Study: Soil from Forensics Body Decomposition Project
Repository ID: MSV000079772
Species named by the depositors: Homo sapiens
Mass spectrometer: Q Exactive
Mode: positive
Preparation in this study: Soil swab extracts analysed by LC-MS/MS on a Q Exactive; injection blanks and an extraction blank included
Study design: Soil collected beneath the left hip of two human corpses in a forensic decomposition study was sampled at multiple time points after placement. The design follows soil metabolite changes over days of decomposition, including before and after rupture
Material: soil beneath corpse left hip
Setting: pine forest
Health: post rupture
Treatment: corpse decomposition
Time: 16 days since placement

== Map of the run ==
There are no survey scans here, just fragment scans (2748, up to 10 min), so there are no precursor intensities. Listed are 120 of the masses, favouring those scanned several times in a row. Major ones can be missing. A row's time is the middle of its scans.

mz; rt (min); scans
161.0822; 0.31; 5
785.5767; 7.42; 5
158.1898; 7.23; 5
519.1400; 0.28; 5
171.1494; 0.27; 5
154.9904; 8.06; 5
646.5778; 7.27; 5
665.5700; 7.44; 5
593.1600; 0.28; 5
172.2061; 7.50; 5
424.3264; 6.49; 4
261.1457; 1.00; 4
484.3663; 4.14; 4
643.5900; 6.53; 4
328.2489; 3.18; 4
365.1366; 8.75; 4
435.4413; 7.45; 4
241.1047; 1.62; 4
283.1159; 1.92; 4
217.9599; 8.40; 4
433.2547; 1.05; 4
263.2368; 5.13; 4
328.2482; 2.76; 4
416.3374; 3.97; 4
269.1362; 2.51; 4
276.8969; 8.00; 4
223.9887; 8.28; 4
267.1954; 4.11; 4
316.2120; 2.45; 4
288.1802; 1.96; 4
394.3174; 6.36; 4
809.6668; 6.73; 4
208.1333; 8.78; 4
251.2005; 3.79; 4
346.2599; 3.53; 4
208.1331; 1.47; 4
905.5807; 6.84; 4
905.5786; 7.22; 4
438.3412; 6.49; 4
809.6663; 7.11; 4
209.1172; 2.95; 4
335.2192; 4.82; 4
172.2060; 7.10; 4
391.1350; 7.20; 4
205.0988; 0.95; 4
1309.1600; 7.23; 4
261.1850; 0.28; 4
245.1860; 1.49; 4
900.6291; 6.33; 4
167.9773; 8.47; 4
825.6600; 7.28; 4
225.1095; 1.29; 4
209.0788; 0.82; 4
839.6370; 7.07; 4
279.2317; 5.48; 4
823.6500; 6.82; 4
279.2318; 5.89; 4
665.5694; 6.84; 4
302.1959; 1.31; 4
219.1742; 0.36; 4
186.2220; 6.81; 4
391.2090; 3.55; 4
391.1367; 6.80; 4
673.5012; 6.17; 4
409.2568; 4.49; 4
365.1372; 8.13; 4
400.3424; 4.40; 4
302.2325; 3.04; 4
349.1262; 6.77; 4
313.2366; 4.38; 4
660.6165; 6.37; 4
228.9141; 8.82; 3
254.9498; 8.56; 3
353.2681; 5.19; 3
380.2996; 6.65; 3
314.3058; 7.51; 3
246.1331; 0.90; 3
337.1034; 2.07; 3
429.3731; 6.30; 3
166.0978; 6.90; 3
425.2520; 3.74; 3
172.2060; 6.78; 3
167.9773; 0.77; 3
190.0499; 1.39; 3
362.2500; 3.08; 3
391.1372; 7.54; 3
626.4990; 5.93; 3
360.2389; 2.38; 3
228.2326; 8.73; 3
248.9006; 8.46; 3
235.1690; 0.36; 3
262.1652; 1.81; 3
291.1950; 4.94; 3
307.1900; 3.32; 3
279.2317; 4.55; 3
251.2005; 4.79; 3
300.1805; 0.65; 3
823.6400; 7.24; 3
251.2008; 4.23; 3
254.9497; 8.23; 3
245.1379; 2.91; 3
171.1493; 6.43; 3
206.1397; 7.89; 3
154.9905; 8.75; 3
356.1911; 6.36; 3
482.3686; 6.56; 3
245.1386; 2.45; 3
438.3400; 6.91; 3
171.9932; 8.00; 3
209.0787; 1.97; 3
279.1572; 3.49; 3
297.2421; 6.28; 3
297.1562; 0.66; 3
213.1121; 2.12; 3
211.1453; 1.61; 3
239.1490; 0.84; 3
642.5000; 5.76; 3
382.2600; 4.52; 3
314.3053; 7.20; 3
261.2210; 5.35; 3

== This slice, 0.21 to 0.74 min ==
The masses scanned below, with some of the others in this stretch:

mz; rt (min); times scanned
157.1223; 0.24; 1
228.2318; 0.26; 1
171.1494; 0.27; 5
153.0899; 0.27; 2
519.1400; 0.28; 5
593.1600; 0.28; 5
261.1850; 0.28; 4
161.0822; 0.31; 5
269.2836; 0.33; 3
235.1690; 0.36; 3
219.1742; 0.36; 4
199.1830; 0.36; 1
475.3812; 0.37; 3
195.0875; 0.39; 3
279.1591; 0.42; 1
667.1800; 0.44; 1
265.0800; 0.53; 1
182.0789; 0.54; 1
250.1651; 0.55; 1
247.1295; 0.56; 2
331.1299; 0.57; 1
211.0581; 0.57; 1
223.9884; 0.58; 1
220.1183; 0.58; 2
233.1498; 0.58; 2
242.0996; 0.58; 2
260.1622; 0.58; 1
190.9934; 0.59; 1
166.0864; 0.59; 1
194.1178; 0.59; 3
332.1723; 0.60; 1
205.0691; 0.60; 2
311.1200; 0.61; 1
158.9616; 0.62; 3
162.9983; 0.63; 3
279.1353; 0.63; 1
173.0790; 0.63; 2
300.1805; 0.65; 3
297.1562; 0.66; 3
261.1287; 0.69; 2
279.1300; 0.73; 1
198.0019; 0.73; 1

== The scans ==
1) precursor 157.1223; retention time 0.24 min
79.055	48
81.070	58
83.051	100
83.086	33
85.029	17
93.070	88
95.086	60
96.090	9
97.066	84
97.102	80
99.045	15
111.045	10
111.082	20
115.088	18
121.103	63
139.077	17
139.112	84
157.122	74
Ion C9H17O2+, likely [M+H]+ of C9H16O2; structure open. Estimated probability 0.97. Likely class: Lactones.
Chance of each structure for C9H16O2 [M+H]+:
  Delta-nonalactone, CCCCC1CCCC(=O)O1 (0.42)
  -Nonanolactone, CCCCCC1CCC(=O)O1 (0.08)
  4-Oxononanal, CCCCCC(=O)CCC=O (0.03)
  not listed (0.47)
Fragment ions:
  79.055 = C6H7+
  81.070 = C6H9+ loss of C3H8O2
  83.086 = C6H11+ loss of C3H6O2
  85.029 = C4H5O2+ loss of C5H12
  93.070 = C7H9+
  95.086 = C7H11+ loss of C2H6O2
  97.102 = C7H13+ loss of C2H4O2
  99.045 = C5H7O2+ loss of C4H10
  139.112 = C9H15O+ loss of H2O
  157.122 = C9H17O2+ (precursor)

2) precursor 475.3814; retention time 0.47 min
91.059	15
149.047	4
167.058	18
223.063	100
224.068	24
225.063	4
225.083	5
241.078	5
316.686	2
Likely siloxane background ion. Estimated probability 0.95.

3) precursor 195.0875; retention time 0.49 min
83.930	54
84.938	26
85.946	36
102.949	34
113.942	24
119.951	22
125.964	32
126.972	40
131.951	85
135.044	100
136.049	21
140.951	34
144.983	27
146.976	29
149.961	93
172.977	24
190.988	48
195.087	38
Ion formula probably C8H11N4O2+. Much of the strong signal is not assigned to this ion.

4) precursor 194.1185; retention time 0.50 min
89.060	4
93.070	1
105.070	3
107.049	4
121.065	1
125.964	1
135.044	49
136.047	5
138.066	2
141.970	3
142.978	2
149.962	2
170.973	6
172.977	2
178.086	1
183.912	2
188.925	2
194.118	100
Low-mass fragments fit 107.049 C7H7O+, 105.070 C8H9+, 89.060 C4H9O2+.

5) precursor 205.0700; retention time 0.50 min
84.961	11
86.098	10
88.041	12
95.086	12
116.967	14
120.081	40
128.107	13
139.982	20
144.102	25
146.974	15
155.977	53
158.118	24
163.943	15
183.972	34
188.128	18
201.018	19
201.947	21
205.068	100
Unassigned.

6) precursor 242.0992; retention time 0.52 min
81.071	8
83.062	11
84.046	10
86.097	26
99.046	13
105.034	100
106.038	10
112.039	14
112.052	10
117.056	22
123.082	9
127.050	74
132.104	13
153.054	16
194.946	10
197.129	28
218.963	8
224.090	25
Precursor loses H2O to 224.090. Low-mass fragments fit 86.097 C5H12N+.

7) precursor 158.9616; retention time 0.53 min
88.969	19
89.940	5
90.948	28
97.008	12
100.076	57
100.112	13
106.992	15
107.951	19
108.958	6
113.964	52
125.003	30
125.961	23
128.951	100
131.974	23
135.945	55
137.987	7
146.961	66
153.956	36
Likely salt cluster ion. Estimated probability 0.80.

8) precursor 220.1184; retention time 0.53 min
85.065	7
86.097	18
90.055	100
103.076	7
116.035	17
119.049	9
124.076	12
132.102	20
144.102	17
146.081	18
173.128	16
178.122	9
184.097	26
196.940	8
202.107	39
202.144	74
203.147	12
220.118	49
[M+H]+ of C9H17NO5, probably pantothenic acid, CC(C)(CO)C(O)C(=O)NCCC(=O)O. Estimated probability 0.82.
Chance of each structure for C9H17NO5 [M+H]+:
  pantothenic acid, CC(C)(CO)C(O)C(=O)NCCC(=O)O (0.82)
  not listed (0.18)
Fragment ions:
  85.065 = C5H9O+
  86.097 = C5H12N+
  90.055 = C3H8NO2+
  103.076 = C5H11O2+ (*C(O)C(C)(C)CO)
  116.035 = C4H6NO3+ (*C(=O)NCCC(=O)O)
  119.049 = C8H7O+
  124.076 = C7H10NO+
  132.102 = C6H14NO2+ loss of C3H4O3
  144.102 = C7H14NO2+ loss of C2H4O3
  146.081 = C6H12NO3+ (*NC(=O)C(O)C(C)(C)CO)
  184.097 = C9H14NO3+ loss of 2 H2O
  202.107 = C9H16NO4+ loss of H2O
  220.118 = C9H18NO5+ (precursor)

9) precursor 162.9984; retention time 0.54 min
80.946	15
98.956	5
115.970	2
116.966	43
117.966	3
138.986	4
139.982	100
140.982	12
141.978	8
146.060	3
Likely inorganic or metal-containing ion. Estimated probability 0.80.

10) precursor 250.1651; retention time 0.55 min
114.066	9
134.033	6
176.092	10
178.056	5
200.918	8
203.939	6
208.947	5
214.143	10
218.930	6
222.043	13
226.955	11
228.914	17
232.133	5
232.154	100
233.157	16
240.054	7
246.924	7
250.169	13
Ion C11H24NO5+, likely [M+H]+ of C11H23NO5; structure open. Estimated probability 0.82.
Chance of each structure for C11H23NO5 [M+H]+:
  1-butyl-2,6-bis(hydroxymethyl)piperidine-3,4,5-triol, CCCCN1C(CO)C(O)C(O)C(O)C1CO (0.22)
  not listed (0.78)
Fragment ions:
  176.092 = C7H14NO4+ loss of C4H10O
  214.143 = C11H20NO3+ loss of 2 H2O
  232.154 = C11H22NO4+ loss of H2O

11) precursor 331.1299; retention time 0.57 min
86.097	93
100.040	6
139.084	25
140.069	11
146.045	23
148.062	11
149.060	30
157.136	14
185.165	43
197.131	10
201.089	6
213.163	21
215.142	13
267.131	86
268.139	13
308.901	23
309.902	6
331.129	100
Low-mass fragments fit 148.062 C6H6N5+, 86.097 C5H12N+.

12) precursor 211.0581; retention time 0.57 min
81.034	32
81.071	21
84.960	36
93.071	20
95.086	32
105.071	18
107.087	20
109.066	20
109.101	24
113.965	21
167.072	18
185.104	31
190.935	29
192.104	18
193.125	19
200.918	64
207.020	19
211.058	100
Low-mass fragments fit 81.034 C5H5O+.

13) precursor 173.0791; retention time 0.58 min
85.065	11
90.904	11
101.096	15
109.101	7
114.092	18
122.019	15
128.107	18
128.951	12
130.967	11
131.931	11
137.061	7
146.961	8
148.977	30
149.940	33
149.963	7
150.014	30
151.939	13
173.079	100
Low-mass fragments fit 101.096 C6H13O+.

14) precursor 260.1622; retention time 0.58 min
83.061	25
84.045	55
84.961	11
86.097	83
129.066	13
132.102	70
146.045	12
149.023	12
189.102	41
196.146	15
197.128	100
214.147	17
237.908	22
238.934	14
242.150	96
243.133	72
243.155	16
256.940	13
Precursor loses CH2O2 + H2O to 196.146. Low-mass fragments fit 132.102 C6H14NO2+, 129.066 C5H9N2O2+, 86.097 C5H12N+, 84.045 C4H6NO+, 83.061 C4H7N2+.

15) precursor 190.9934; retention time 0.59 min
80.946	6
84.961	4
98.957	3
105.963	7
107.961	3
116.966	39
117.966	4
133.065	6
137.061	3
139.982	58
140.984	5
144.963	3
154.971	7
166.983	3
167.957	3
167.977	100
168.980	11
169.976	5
Likely inorganic or metal-containing ion. Estimated probability 0.80.

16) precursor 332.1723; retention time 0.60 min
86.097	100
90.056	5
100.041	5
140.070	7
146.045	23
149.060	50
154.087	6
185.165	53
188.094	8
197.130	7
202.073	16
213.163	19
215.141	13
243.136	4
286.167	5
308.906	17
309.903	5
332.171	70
Low-mass fragments fit 86.097 C5H12N+.

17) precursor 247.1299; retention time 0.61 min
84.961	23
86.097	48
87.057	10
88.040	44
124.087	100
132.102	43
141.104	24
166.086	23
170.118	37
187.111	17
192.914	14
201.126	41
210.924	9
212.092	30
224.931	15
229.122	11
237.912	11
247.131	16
Low-mass fragments fit 170.118 C9H16NO2+, 132.102 C6H14NO2+, 124.087 C6H10N3+, 88.040 C3H6NO2+, 86.097 C5H12N+.

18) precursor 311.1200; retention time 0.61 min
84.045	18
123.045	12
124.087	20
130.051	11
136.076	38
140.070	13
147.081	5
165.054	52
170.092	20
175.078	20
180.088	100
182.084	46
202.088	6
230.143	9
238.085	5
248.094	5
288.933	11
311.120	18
Low-mass fragments fit 136.076 C8H10NO+, 84.045 C4H6NO+.

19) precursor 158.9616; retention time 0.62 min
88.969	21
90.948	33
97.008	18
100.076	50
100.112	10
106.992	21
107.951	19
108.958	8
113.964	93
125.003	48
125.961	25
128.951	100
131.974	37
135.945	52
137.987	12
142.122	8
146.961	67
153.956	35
Likely salt cluster ion. Estimated probability 0.80.

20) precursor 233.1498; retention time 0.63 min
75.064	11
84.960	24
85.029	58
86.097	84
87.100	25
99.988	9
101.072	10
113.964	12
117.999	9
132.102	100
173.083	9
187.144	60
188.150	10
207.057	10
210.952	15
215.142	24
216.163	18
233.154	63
Precursor loses CH2O2 to 187.144. Formula candidates: C10H21N2O4+, score 0.78. Top candidate: [M+H]+ of C10H20N2O4. Assuming C10H21N2O4+: fragments: 187.144 C9H19N2O2+, 132.102 C6H14NO2+, 86.097 C5H12N+, 85.029 C4H5O2+. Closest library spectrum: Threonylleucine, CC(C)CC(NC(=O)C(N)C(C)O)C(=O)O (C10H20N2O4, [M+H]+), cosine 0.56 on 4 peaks; too weak to name it.

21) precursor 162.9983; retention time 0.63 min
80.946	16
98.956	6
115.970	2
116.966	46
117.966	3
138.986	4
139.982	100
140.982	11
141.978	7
Likely inorganic or metal-containing ion. Estimated probability 0.80.

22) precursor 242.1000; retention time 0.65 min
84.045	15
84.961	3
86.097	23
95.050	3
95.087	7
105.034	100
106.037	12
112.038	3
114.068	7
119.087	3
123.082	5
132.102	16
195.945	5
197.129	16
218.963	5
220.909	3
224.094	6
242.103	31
Elutes with scan 8, and the two masses fit one molecule, C9H17NO5, as [M+H]+ there and [M+Na]+ here. [M+Na]+ of C9H17NO5, probably pantothenic acid, CC(C)(CO)C(O)C(=O)NCCC(=O)O. Another ion of the same compound would help confirm this. Estimated probability 0.87.
Fragment ions:
  84.045 = C4H6NO+
  86.097 = C5H12N+
  105.034 = C7H5O+
  132.102 = C6H14NO2+
  242.103 = C9H17NNaO5+ (precursor)

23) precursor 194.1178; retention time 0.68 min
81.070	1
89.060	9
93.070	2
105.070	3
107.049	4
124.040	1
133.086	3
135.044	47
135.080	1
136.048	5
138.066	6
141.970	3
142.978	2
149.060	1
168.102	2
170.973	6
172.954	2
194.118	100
Composition C11H16NO2+; not identified further. Estimated probability 0.99.
Fragment ions:
  93.070 = C7H9+
  105.070 = C8H9+ loss of C3H7NO2
  107.049 = C7H7O+ loss of C4H9NO
  135.044 = C8H7O2+ loss of C3H9N
  194.118 = C11H16NO2+ (precursor)

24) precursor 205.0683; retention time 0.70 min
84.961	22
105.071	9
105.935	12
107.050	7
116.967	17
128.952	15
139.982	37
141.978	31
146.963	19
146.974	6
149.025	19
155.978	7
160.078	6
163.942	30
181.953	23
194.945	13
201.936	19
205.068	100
Unassigned.

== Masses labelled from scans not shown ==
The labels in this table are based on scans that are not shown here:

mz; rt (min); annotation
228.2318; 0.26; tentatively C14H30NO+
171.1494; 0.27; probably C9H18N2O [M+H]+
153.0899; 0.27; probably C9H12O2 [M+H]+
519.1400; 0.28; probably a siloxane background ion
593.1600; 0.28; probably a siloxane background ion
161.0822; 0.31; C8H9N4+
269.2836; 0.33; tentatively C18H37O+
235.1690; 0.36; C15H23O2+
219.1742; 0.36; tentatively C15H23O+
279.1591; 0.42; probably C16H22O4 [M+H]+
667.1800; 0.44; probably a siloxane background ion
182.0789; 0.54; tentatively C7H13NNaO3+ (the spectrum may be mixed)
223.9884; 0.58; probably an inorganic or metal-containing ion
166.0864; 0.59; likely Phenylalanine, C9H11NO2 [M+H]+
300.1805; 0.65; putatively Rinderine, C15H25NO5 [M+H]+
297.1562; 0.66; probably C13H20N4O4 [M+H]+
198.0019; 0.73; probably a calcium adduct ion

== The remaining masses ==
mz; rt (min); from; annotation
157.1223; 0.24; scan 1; probably C9H16O2 [M+H]+
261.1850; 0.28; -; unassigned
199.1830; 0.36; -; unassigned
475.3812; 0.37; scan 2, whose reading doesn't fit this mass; unassigned
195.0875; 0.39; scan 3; tentatively C8H11N4O2+ (the spectrum may be mixed)
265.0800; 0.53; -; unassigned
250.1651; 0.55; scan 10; probably C11H23NO5 [M+H]+
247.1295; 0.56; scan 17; unassigned
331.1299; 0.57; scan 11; unassigned
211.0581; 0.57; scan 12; unassigned
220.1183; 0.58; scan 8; likely pantothenic acid, C9H17NO5 [M+H]+
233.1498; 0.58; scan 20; unassigned
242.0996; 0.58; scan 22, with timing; probably [M+Na]+ of the molecule that gives 220.1183 (likely pantothenic acid)
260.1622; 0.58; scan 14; unassigned
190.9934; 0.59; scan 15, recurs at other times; probably an inorganic or metal-containing ion (perhaps background, or a peak's tail)
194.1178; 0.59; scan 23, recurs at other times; C11H16NO2+ (perhaps background, or a peak's tail)
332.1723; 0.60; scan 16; unassigned
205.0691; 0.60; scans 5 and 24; unassigned
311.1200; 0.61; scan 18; unassigned
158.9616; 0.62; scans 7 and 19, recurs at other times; probably a salt cluster ion (perhaps background, or a peak's tail)
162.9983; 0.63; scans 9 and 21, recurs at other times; probably an inorganic or metal-containing ion (perhaps background, or a peak's tail)
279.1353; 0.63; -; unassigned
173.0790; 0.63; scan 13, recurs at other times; unassigned (perhaps background, or a peak's tail)
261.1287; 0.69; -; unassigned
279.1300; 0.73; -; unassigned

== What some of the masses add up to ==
- At 0.58 min, 2 masses probably come from one molecule, likely pantothenic acid (C9H17NO5): 220.1183 [M+H]+ and 242.0996 [M+Na]+.